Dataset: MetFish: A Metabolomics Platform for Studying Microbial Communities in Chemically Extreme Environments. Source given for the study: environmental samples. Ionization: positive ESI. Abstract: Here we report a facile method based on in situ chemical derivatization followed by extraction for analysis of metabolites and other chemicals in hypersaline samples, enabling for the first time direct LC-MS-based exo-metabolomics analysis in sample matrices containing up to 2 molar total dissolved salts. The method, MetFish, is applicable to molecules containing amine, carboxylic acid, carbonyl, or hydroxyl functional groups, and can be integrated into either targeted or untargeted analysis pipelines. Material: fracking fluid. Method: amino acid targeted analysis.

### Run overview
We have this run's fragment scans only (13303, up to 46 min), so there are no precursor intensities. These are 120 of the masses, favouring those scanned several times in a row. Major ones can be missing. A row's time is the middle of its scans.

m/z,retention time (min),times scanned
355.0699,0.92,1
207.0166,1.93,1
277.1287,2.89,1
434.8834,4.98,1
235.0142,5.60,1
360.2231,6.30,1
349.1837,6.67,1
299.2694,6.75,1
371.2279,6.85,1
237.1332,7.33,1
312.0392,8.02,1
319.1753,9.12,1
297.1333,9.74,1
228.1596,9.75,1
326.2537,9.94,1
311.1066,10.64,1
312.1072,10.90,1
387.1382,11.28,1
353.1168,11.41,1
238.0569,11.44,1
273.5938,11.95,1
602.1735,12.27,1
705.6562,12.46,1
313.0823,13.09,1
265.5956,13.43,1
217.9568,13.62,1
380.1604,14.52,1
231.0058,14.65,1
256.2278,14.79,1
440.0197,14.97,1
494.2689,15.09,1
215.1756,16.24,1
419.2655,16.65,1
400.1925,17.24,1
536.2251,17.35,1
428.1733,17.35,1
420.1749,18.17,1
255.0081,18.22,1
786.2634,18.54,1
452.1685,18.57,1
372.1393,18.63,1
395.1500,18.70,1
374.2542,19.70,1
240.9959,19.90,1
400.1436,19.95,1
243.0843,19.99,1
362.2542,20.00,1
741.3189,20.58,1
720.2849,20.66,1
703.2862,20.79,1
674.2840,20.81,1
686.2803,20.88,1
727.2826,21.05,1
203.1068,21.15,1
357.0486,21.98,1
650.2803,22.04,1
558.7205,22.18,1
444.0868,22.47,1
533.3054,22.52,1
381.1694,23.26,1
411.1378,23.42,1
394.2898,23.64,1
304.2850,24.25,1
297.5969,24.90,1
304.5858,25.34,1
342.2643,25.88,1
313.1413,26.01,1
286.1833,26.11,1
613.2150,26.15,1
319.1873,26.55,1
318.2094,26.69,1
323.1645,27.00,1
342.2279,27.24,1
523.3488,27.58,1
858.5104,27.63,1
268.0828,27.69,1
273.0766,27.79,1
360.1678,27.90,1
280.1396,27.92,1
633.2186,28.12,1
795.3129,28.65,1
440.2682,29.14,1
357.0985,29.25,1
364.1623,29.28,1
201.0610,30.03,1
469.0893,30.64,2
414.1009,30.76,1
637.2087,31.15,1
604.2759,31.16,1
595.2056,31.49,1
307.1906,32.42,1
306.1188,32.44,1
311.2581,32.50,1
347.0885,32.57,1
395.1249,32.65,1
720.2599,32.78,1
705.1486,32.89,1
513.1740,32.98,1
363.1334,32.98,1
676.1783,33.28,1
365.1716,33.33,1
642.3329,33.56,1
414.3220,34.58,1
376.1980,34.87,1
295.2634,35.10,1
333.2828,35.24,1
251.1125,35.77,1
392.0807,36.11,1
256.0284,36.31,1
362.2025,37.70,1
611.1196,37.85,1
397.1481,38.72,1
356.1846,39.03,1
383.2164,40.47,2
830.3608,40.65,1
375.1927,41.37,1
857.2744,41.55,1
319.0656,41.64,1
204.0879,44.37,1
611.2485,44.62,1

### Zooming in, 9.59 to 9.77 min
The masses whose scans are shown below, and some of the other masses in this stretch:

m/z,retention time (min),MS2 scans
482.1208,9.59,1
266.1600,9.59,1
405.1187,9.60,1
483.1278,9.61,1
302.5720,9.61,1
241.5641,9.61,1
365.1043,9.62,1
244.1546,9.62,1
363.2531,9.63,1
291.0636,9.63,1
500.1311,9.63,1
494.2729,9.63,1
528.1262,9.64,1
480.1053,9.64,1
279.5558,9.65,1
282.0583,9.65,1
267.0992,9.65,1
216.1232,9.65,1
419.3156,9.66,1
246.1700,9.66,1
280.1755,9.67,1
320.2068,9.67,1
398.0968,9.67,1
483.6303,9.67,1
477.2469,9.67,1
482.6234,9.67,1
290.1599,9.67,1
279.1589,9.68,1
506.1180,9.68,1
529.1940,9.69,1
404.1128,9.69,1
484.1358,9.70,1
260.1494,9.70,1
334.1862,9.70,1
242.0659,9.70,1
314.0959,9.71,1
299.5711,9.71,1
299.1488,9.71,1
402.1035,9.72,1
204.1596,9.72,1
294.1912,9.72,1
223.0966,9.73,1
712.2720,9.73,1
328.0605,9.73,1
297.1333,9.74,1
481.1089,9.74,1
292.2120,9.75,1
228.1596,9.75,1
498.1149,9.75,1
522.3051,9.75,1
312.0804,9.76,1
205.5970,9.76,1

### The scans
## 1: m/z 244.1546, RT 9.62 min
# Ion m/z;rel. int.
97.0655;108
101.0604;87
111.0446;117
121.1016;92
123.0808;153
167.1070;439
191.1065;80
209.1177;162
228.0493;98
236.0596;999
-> Best ion formula, uncertain: C12H22NO4+. Much of the strong signal is not assigned to this ion.

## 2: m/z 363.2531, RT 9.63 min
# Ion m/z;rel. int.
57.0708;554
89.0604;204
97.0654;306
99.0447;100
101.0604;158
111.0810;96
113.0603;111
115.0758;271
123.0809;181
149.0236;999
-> C22H35O4+; most likely C22H34O4 as [M+H]+. No structure assigned. (p = 0.85).
Peaks:
- 57.0708: C4H9+
- 97.0654: C6H9O+
- 99.0447: C5H7O2+
- 101.0604: C5H9O2+
- 111.0810: C7H11O+
- 113.0603: C6H9O2+
- 115.0758: C6H11O2+
- 123.0809: C8H11O+
- 149.0236: C8H5O3+

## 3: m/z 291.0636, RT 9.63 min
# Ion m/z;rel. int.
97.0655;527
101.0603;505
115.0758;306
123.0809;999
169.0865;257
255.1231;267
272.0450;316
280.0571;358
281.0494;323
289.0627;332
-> Best ion formula, uncertain: C16H12NaO4+.

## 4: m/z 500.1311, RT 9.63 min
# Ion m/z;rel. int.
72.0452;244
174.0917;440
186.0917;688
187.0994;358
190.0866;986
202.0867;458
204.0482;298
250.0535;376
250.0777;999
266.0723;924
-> Best ion formula, uncertain: C24H26N3O5S2+. Another ion of the same compound would help confirm this. (p = 0.68).
Peaks:
- 72.0452: C3H6NO+
- 186.0917: C12H12NO+
- 187.0994: C12H13NO+•
- 190.0866: C11H12NO2+
- 202.0867: C12H12NO2+
- 204.0482: C11H10NOS+
- 250.0777: C12H14N2O2S+•

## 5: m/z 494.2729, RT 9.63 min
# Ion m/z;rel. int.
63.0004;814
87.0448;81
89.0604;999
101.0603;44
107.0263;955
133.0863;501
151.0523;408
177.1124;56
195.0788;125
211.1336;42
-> [M+NH4]+ of C20H41ClO10; a weak lead is OCCOCCOCCOCCOCCOCCOCCOCCOCCOCCCl or something close to it. (p = 0.52). Class: Organooxygen compounds.
Peaks:
- 63.0004: C2H4Cl+
- 87.0448: C4H7O2+
- 89.0604: C4H9O2+
- 101.0603: C5H9O2+
- 107.0263: C4H8ClO+
- 133.0863: C6H13O3+
- 151.0523: C6H12ClO2+
- 177.1124: C8H17O4+
- 195.0788: C8H16ClO3+
- 211.1336: C12H19O3+
Ranked candidates for C20H41ClO10 [M+NH4]+:
- OCCOCCOCCOCCOCCOCCOCCOCCOCCOCCCl, p=0.50
- none of these, p=0.50

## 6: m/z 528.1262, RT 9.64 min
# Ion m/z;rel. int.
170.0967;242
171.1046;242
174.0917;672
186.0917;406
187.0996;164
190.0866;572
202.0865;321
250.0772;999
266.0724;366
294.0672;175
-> No formula scored well. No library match.

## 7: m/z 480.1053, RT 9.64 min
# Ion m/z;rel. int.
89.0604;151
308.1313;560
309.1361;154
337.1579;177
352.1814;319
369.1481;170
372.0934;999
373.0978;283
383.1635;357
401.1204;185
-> Small ions: 89.0604 C4H9O2+. Often a marker: 89.0604 (polyethylene glycol unit); isomers are possible. Ranked ion formulas (unconfirmed): C24H22N3O4S2+, score 0.21. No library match.

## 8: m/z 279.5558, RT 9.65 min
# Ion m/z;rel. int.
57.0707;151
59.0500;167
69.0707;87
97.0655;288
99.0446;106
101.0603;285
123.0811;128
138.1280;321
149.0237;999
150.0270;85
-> Small ions: 69.0707 C5H9+, 59.0500 C3H7O+, 57.0707 C4H9+. No formula scored well. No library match.

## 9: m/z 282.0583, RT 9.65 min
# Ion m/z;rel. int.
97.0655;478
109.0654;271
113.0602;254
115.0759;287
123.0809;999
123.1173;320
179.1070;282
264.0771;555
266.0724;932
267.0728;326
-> Small ions: 115.0759 C6H11O2+, 113.0602 C6H9O2+, 97.0655 C6H9O+. No formula scored well. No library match.

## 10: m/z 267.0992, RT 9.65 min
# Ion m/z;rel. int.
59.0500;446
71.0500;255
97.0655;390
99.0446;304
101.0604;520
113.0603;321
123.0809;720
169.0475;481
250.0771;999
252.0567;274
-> C12H20KO4+; most likely C12H20O4 as [M+K]+. No structure assigned. Another ion of the same compound would help confirm this. (p = 0.76).
Peaks:
- 59.0500: C3H7O+
- 71.0500: C4H7O+
- 97.0655: C6H9O+
- 99.0446: C5H7O2+
- 101.0604: C5H9O2+
- 113.0603: C6H9O2+
- 123.0809: C8H11O+

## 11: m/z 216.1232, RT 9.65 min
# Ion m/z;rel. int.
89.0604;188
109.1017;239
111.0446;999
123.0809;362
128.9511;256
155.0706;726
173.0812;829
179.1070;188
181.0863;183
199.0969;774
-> Ion formula C10H18NO4+; adduct and structure open. (p = 1.00).
Peaks:
- 89.0604: C4H9O2+
- 109.1017: C8H13+
- 111.0446: C6H7O2+
- 123.0809: C8H11O+ (C2H7NO3 lost)
- 155.0706: C8H11O3+ (C2H7NO lost)
- 173.0812: C8H13O4+ (C2H5N lost)
- 181.0863: C10H13O3+ (H2O + NH3 lost)
- 199.0969: C10H15O4+ (NH3 lost)

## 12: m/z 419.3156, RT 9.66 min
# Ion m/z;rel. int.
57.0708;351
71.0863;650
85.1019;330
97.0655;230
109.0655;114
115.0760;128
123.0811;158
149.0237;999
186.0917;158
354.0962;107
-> Best ion formula, uncertain: C26H43O4+. (p = 0.85). Class: Benzene and substituted derivatives.
Peaks:
- 57.0708: C4H9+
- 71.0863: C5H11+
- 85.1019: C6H13+
- 97.0655: C6H9O+
- 109.0655: C7H9O+
- 115.0760: C6H11O2+
- 123.0811: C8H11O+
- 149.0237: C8H5O3+
Ranked candidates for C26H42O4 [M+H]+:
- Maxacalcitol, C=C1C(=CC=C2CCCC3(C)C2CCC3C(C)OCCC(C)(C)O)CC(O)CC1O, p=0.11
- Diisononyl phthalate, CC(C)CCCCCCOC(=O)c1ccccc1C(=O)OCCCCCCC(C)C, p=0.06
- none of these, p=0.83

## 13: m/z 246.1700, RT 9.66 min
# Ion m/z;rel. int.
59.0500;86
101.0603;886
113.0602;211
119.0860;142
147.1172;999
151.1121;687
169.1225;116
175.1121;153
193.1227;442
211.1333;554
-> C12H24NO4+; most likely C12H20O4 as [M+NH4]+. No structure assigned. (p = 0.98).
Peaks:
- 59.0500: C3H7O+
- 101.0603: C5H9O2+
- 113.0602: C6H9O2+
- 119.0860: C9H11+
- 147.1172: C11H15+
- 151.1121: C10H15O+
- 169.1225: C10H17O2+ (C2H7NO2 lost)
- 175.1121: C12H15O+
- 193.1227: C12H17O2+ (2 H2O + NH3 lost)
- 211.1333: C12H19O3+ (H2O + NH3 lost)

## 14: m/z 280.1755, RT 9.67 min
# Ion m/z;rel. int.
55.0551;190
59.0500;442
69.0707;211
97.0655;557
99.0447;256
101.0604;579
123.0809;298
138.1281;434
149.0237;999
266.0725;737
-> Best ion formula, uncertain: C12H26NO6+. Another ion of the same compound would help confirm this. (p = 0.63).
Peaks:
- 55.0551: C4H7+
- 59.0500: C3H7O+
- 69.0707: C5H9+
- 97.0655: C6H9O+
- 99.0447: C5H7O2+
- 101.0604: C5H9O2+
- 123.0809: C8H11O+
- 138.1281: C9H16N+

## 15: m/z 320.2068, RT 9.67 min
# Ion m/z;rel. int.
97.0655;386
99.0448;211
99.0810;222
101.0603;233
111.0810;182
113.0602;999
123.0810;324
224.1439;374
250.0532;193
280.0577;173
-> Best ion formula, uncertain: C15H30NO6+. (p = 0.51).
Peaks:
- 97.0655: C6H9O+
- 99.0448: C5H7O2+
- 99.0810: C6H11O+
- 101.0603: C5H9O2+
- 111.0810: C7H11O+
- 113.0602: C6H9O2+
- 123.0810: C8H11O+

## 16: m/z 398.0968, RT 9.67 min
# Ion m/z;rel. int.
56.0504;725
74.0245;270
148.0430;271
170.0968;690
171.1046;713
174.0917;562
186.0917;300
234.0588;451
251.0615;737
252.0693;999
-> Ranked ion formulas (unconfirmed): C23H16N3O2S+, score 0.56. The first would be C23H15N3O2S as [M+H]+. Under C23H16N3O2S+: peaks explained: 74.0245 C2H4NO2+, 56.0504 C3H6N+. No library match.

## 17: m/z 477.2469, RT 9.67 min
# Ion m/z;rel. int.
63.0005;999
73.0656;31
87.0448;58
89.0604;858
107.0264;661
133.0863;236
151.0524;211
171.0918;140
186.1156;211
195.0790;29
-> Comes out with scan 5, and together they fit one molecule, C20H41ClO10, as [M+NH4]+ there and [M+H]+ here. Tentatively OCCOCCOCCOCCOCCOCCOCCOCCOCCOCCCl (C20H41ClO10, [M+H]+). (p = 0.69). Class: Organooxygen compounds.
Peaks:
- 63.0005: C2H4Cl+
- 87.0448: C4H7O2+
- 89.0604: C4H9O2+
- 107.0264: C4H8ClO+
- 133.0863: C6H13O3+
- 151.0524: C6H12ClO2+
Ranked candidates for C20H41ClO10 [M+H]+:
- OCCOCCOCCOCCOCCOCCOCCOCCOCCOCCCl, p=0.69
- none of these, p=0.31

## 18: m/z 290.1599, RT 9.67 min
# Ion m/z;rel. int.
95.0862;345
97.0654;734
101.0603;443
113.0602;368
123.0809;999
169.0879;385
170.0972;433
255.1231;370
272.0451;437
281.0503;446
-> Best ion formula, uncertain: C13H24NO6+. (p = 0.52).
Peaks:
- 95.0862: C7H11+
- 97.0654: C6H9O+
- 101.0603: C5H9O2+
- 113.0602: C6H9O2+
- 123.0809: C8H11O+
- 255.1231: C13H19O5+ (H2O + NH3 lost)

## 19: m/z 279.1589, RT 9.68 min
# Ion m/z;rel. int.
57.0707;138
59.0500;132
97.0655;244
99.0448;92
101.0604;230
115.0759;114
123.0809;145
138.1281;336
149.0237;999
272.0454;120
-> C16H23O4+; most likely C16H22O4 as [M+H]+. No structure assigned. (p = 0.86). Class: Benzene and substituted derivatives.
Peaks:
- 57.0707: C4H9+
- 59.0500: C3H7O+
- 97.0655: C6H9O+
- 99.0448: C5H7O2+
- 101.0604: C5H9O2+
- 115.0759: C6H11O2+
- 123.0809: C8H11O+
- 149.0237: C8H5O3+
Ranked candidates for C16H22O4 [M+H]+:
- Dibutyl phthalate, CCCCOC(=O)c1ccccc1C(=O)OCCCC, p=0.29
- Diisobutyl phthalate, CC(C)COC(=O)c1ccccc1C(=O)OCC(C)C, p=0.07
- Di-tert-butyl phthalate, CC(C)(C)OC(=O)c1ccccc1C(=O)OC(C)(C)C, p=0.06
- di-sec-butyl phthalate, CCC(C)OC(=O)c1ccccc1C(=O)OC(C)CC, p=0.04
- none of these, p=0.54

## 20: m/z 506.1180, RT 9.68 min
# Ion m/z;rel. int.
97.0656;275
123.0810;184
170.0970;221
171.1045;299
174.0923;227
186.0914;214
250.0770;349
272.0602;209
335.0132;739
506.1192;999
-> Tentatively CN(C)c1cccc2c(S(=O)(=O)NS(=O)(=O)c3cccc4c(N(C)C)cccc34)cccc12 (C24H25N3O4S2, [M+Na]+). Another ion of the same compound would help confirm this. (p = 0.50).
Peaks:
- 97.0656: C6H9O+
- 123.0810: C8H11O+
- 186.0914: C12H12NO+
- 506.1192: C24H25N3NaO4S2+ precursor

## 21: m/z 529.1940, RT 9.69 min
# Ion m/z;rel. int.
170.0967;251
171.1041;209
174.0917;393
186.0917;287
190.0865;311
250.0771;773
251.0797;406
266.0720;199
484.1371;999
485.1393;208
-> Precursor loses C2H7N to 484.1371. No formula scored well. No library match.

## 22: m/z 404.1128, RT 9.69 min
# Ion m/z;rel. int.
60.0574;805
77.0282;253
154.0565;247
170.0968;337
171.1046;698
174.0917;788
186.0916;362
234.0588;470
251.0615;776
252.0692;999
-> Ranked ion formulas (unconfirmed): C15H22N3O8S+, score 0.50. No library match.

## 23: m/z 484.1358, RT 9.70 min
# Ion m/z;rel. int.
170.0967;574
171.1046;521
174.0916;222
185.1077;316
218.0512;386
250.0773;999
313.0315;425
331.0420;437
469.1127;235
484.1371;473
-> Comes out with scan 20, and the two masses fit one molecule, C24H25N3O4S2, as [M+Na]+ there and [M+H]+ here. Tentatively CN(C)c1cccc2c(S(=O)(=O)NS(=O)(=O)c3cccc4c(N(C)C)cccc34)cccc12 (C24H25N3O4S2, [M+H]+). (p = 0.56).
Peaks:
- 185.1077: C12H13N2+
- 218.0512: C11H10N2OS+•
- 250.0773: C12H14N2O2S+•
- 313.0315: C12H13N2O4S2+
- 484.1371: C24H26N3O4S2+ precursor
Ranked candidates for C24H25N3O4S2 [M+H]+:
- CN(C)c1cccc2c(S(=O)(=O)NS(=O)(=O)c3cccc4c(N(C)C)cccc34)cccc12, p=0.56
- none of these, p=0.44

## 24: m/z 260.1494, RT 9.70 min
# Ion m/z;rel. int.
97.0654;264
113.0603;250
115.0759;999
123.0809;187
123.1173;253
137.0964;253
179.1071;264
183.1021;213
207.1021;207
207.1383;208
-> C12H22NO5+; most likely C12H18O5 as [M+NH4]+. No structure assigned. (p = 0.96).
Peaks:
- 97.0654: C6H9O+
- 113.0603: C6H9O2+
- 115.0759: C6H11O2+
- 123.0809: C8H11O+
- 123.1173: C9H15+
- 137.0964: C9H13O+
- 179.1071: C11H15O2+
- 183.1021: C10H15O3+ (C2H7NO2 lost)
- 207.1021: C12H15O3+ (2 H2O + NH3 lost)

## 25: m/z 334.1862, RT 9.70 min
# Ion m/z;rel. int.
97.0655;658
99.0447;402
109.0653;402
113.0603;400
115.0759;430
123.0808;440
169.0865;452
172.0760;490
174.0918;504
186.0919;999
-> Best ion formula, uncertain: C15H28NO7+. (p = 0.57).
Peaks:
- 97.0655: C6H9O+
- 99.0447: C5H7O2+
- 109.0653: C7H9O+
- 113.0603: C6H9O2+
- 115.0759: C6H11O2+
- 123.0808: C8H11O+
- 169.0865: C9H13O3+
- 172.0760: C11H10NO+
- 186.0919: C12H12NO+

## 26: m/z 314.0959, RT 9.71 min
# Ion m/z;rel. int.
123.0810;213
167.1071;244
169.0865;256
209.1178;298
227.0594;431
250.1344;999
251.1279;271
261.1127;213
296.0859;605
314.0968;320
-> Precursor loses H2O to 296.0859. Small ions: 123.0810 C8H11O+. No formula scored well. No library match.

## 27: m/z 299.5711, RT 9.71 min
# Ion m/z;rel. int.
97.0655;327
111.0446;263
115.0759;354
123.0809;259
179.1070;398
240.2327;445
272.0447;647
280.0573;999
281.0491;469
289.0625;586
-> Small ions: 97.0655 C6H9O+. No formula scored well. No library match.

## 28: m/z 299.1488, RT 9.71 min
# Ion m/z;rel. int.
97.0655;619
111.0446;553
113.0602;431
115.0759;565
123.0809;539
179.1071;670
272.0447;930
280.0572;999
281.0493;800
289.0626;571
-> Small ions: 123.0809 C8H11O+, 115.0759 C6H11O2+, 113.0602 C6H9O2+, 111.0446 C6H7O2+, 97.0655 C6H9O+. No formula scored well. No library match.

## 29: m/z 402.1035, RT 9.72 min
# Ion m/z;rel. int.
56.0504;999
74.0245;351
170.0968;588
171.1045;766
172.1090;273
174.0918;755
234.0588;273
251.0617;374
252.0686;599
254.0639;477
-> Small ions: 74.0245 C2H4NO2+, 56.0504 C3H6N+. Ranked ion formulas (unconfirmed): C17H24NO6S2+, score 0.08. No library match.

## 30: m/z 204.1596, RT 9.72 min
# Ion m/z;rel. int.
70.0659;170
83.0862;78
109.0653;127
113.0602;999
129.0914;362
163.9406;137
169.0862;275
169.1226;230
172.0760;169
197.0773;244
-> Best ion formula, uncertain: C10H22NO3+. The call may need more than this one scan. Much of the strong signal is not assigned to this ion.

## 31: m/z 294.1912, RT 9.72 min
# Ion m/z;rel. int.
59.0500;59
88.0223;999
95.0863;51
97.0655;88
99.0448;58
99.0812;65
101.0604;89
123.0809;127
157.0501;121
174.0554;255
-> Best ion formula, uncertain: C13H28NO6+. Another ion of the same compound would help confirm this. Much of the strong signal is not assigned to this ion.

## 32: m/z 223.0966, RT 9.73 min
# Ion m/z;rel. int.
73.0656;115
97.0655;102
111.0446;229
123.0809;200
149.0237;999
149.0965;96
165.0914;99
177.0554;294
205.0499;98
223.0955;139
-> C12H15O4+; most likely C12H14O4 as [M+H]+. No structure assigned. (p = 1.00).
Peaks:
- 73.0656: C4H9O+
- 97.0655: C6H9O+
- 111.0446: C6H7O2+
- 123.0809: C8H11O+
- 149.0237: C8H5O3+ (C4H10O lost)
- 149.0965: C10H13O+ (C2H2O3 lost)
- 165.0914: C10H13O2+ (C2H2O2 lost)
- 177.0554: C10H9O3+ (C2H6O lost)
- 223.0955: C12H15O4+ precursor

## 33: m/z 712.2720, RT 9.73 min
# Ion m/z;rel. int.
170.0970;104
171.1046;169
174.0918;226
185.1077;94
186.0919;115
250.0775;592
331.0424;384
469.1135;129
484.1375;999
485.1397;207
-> No formula scored well. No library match.

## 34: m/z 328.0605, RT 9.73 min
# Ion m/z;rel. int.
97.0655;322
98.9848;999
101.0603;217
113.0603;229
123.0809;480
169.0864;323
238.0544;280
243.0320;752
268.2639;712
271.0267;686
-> Small ions: 123.0809 C8H11O+, 113.0603 C6H9O2+, 101.0603 C5H9O2+, 97.0655 C6H9O+. No formula scored well. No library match.

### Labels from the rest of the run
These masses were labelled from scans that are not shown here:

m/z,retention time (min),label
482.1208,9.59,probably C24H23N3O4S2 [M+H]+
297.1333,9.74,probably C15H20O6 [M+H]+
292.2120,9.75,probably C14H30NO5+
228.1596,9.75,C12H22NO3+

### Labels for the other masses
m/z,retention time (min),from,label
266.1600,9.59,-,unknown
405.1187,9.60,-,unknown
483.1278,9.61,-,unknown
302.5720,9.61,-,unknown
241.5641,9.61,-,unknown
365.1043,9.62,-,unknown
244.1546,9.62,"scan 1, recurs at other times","tentatively C12H22NO4+ (the spectrum may be mixed) (perhaps background, or a peak's tail)"
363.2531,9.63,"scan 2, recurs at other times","probably C22H34O4 [M+H]+ (perhaps background, or a peak's tail)"
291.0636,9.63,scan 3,tentatively C16H12NaO4+
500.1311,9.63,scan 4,tentatively C24H26N3O5S2+
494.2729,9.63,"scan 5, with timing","probably [M+NH4]+ of the molecule that gives 477.2469 (tentatively OCCOCCOCCOCCOCCOCCOCCOCCOCCOCCCl), usually a lab contaminant"
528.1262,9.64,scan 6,unknown
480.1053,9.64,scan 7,unknown
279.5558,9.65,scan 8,unknown
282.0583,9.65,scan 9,unknown
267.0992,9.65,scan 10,probably C12H20O4 [M+K]+
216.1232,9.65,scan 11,C10H18NO4+
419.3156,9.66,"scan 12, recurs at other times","tentatively C26H43O4+ (perhaps background, or a peak's tail)"
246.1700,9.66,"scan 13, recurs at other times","probably C12H20O4 [M+NH4]+ (perhaps background, or a peak's tail)"
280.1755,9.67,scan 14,tentatively C12H26NO6+
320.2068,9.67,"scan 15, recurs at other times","tentatively C15H30NO6+ (perhaps background, or a peak's tail)"
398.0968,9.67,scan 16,unknown
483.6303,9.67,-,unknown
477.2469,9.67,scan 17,"tentatively OCCOCCOCCOCCOCCOCCOCCOCCOCCOCCCl, C20H41ClO10 [M+H]+, usually a lab contaminant"
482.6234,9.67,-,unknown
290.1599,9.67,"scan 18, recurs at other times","tentatively C13H24NO6+ (perhaps background, or a peak's tail)"
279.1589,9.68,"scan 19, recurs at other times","probably C16H22O4 [M+H]+ (perhaps background, or a peak's tail)"
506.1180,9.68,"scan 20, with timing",probably [M+Na]+ of the molecule that gives 484.1358 (C24H25N3O4S2)
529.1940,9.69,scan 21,unknown
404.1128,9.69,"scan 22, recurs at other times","unknown (perhaps background, or a peak's tail)"
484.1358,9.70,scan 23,"tentatively CN(C)c1cccc2c(S(=O)(=O)NS(=O)(=O)c3cccc4c(N(C)C)cccc34)cccc12, C24H25N3O4S2 [M+H]+"
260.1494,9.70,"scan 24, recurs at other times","probably C12H18O5 [M+NH4]+ (perhaps background, or a peak's tail)"
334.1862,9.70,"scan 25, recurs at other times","tentatively C15H28NO7+ (perhaps background, or a peak's tail)"
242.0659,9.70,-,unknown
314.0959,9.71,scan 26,unknown
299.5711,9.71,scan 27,unknown
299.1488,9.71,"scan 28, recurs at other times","unknown (perhaps background, or a peak's tail)"
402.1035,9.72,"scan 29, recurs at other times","unknown (perhaps background, or a peak's tail)"
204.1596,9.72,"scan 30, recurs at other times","tentatively C10H22NO3+ (the spectrum may be mixed) (perhaps background, or a peak's tail)"
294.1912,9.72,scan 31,tentatively C13H28NO6+ (the spectrum may be mixed)
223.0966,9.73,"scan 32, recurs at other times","probably C12H14O4 [M+H]+ (perhaps background, or a peak's tail)"
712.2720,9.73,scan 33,unknown
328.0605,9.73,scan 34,unknown
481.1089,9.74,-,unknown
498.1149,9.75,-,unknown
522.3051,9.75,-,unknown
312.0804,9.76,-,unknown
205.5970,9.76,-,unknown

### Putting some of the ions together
- At 9.67 min, 2 masses probably come from one molecule, tentatively OCCOCCOCCOCCOCCOCCOCCOCCOCCOCCCl (C20H41ClO10), usually a lab contaminant: 477.2469 [M+H]+ and 494.2729 [M+NH4]+.
- At 9.70 min, 2 masses probably come from one molecule, tentatively CN(C)c1cccc2c(S(=O)(=O)NS(=O)(=O)c3cccc4c(N(C)C)cccc34)cccc12 (C24H25N3O4S2): 484.1358 [M+H]+ and 506.1180 [M+Na]+.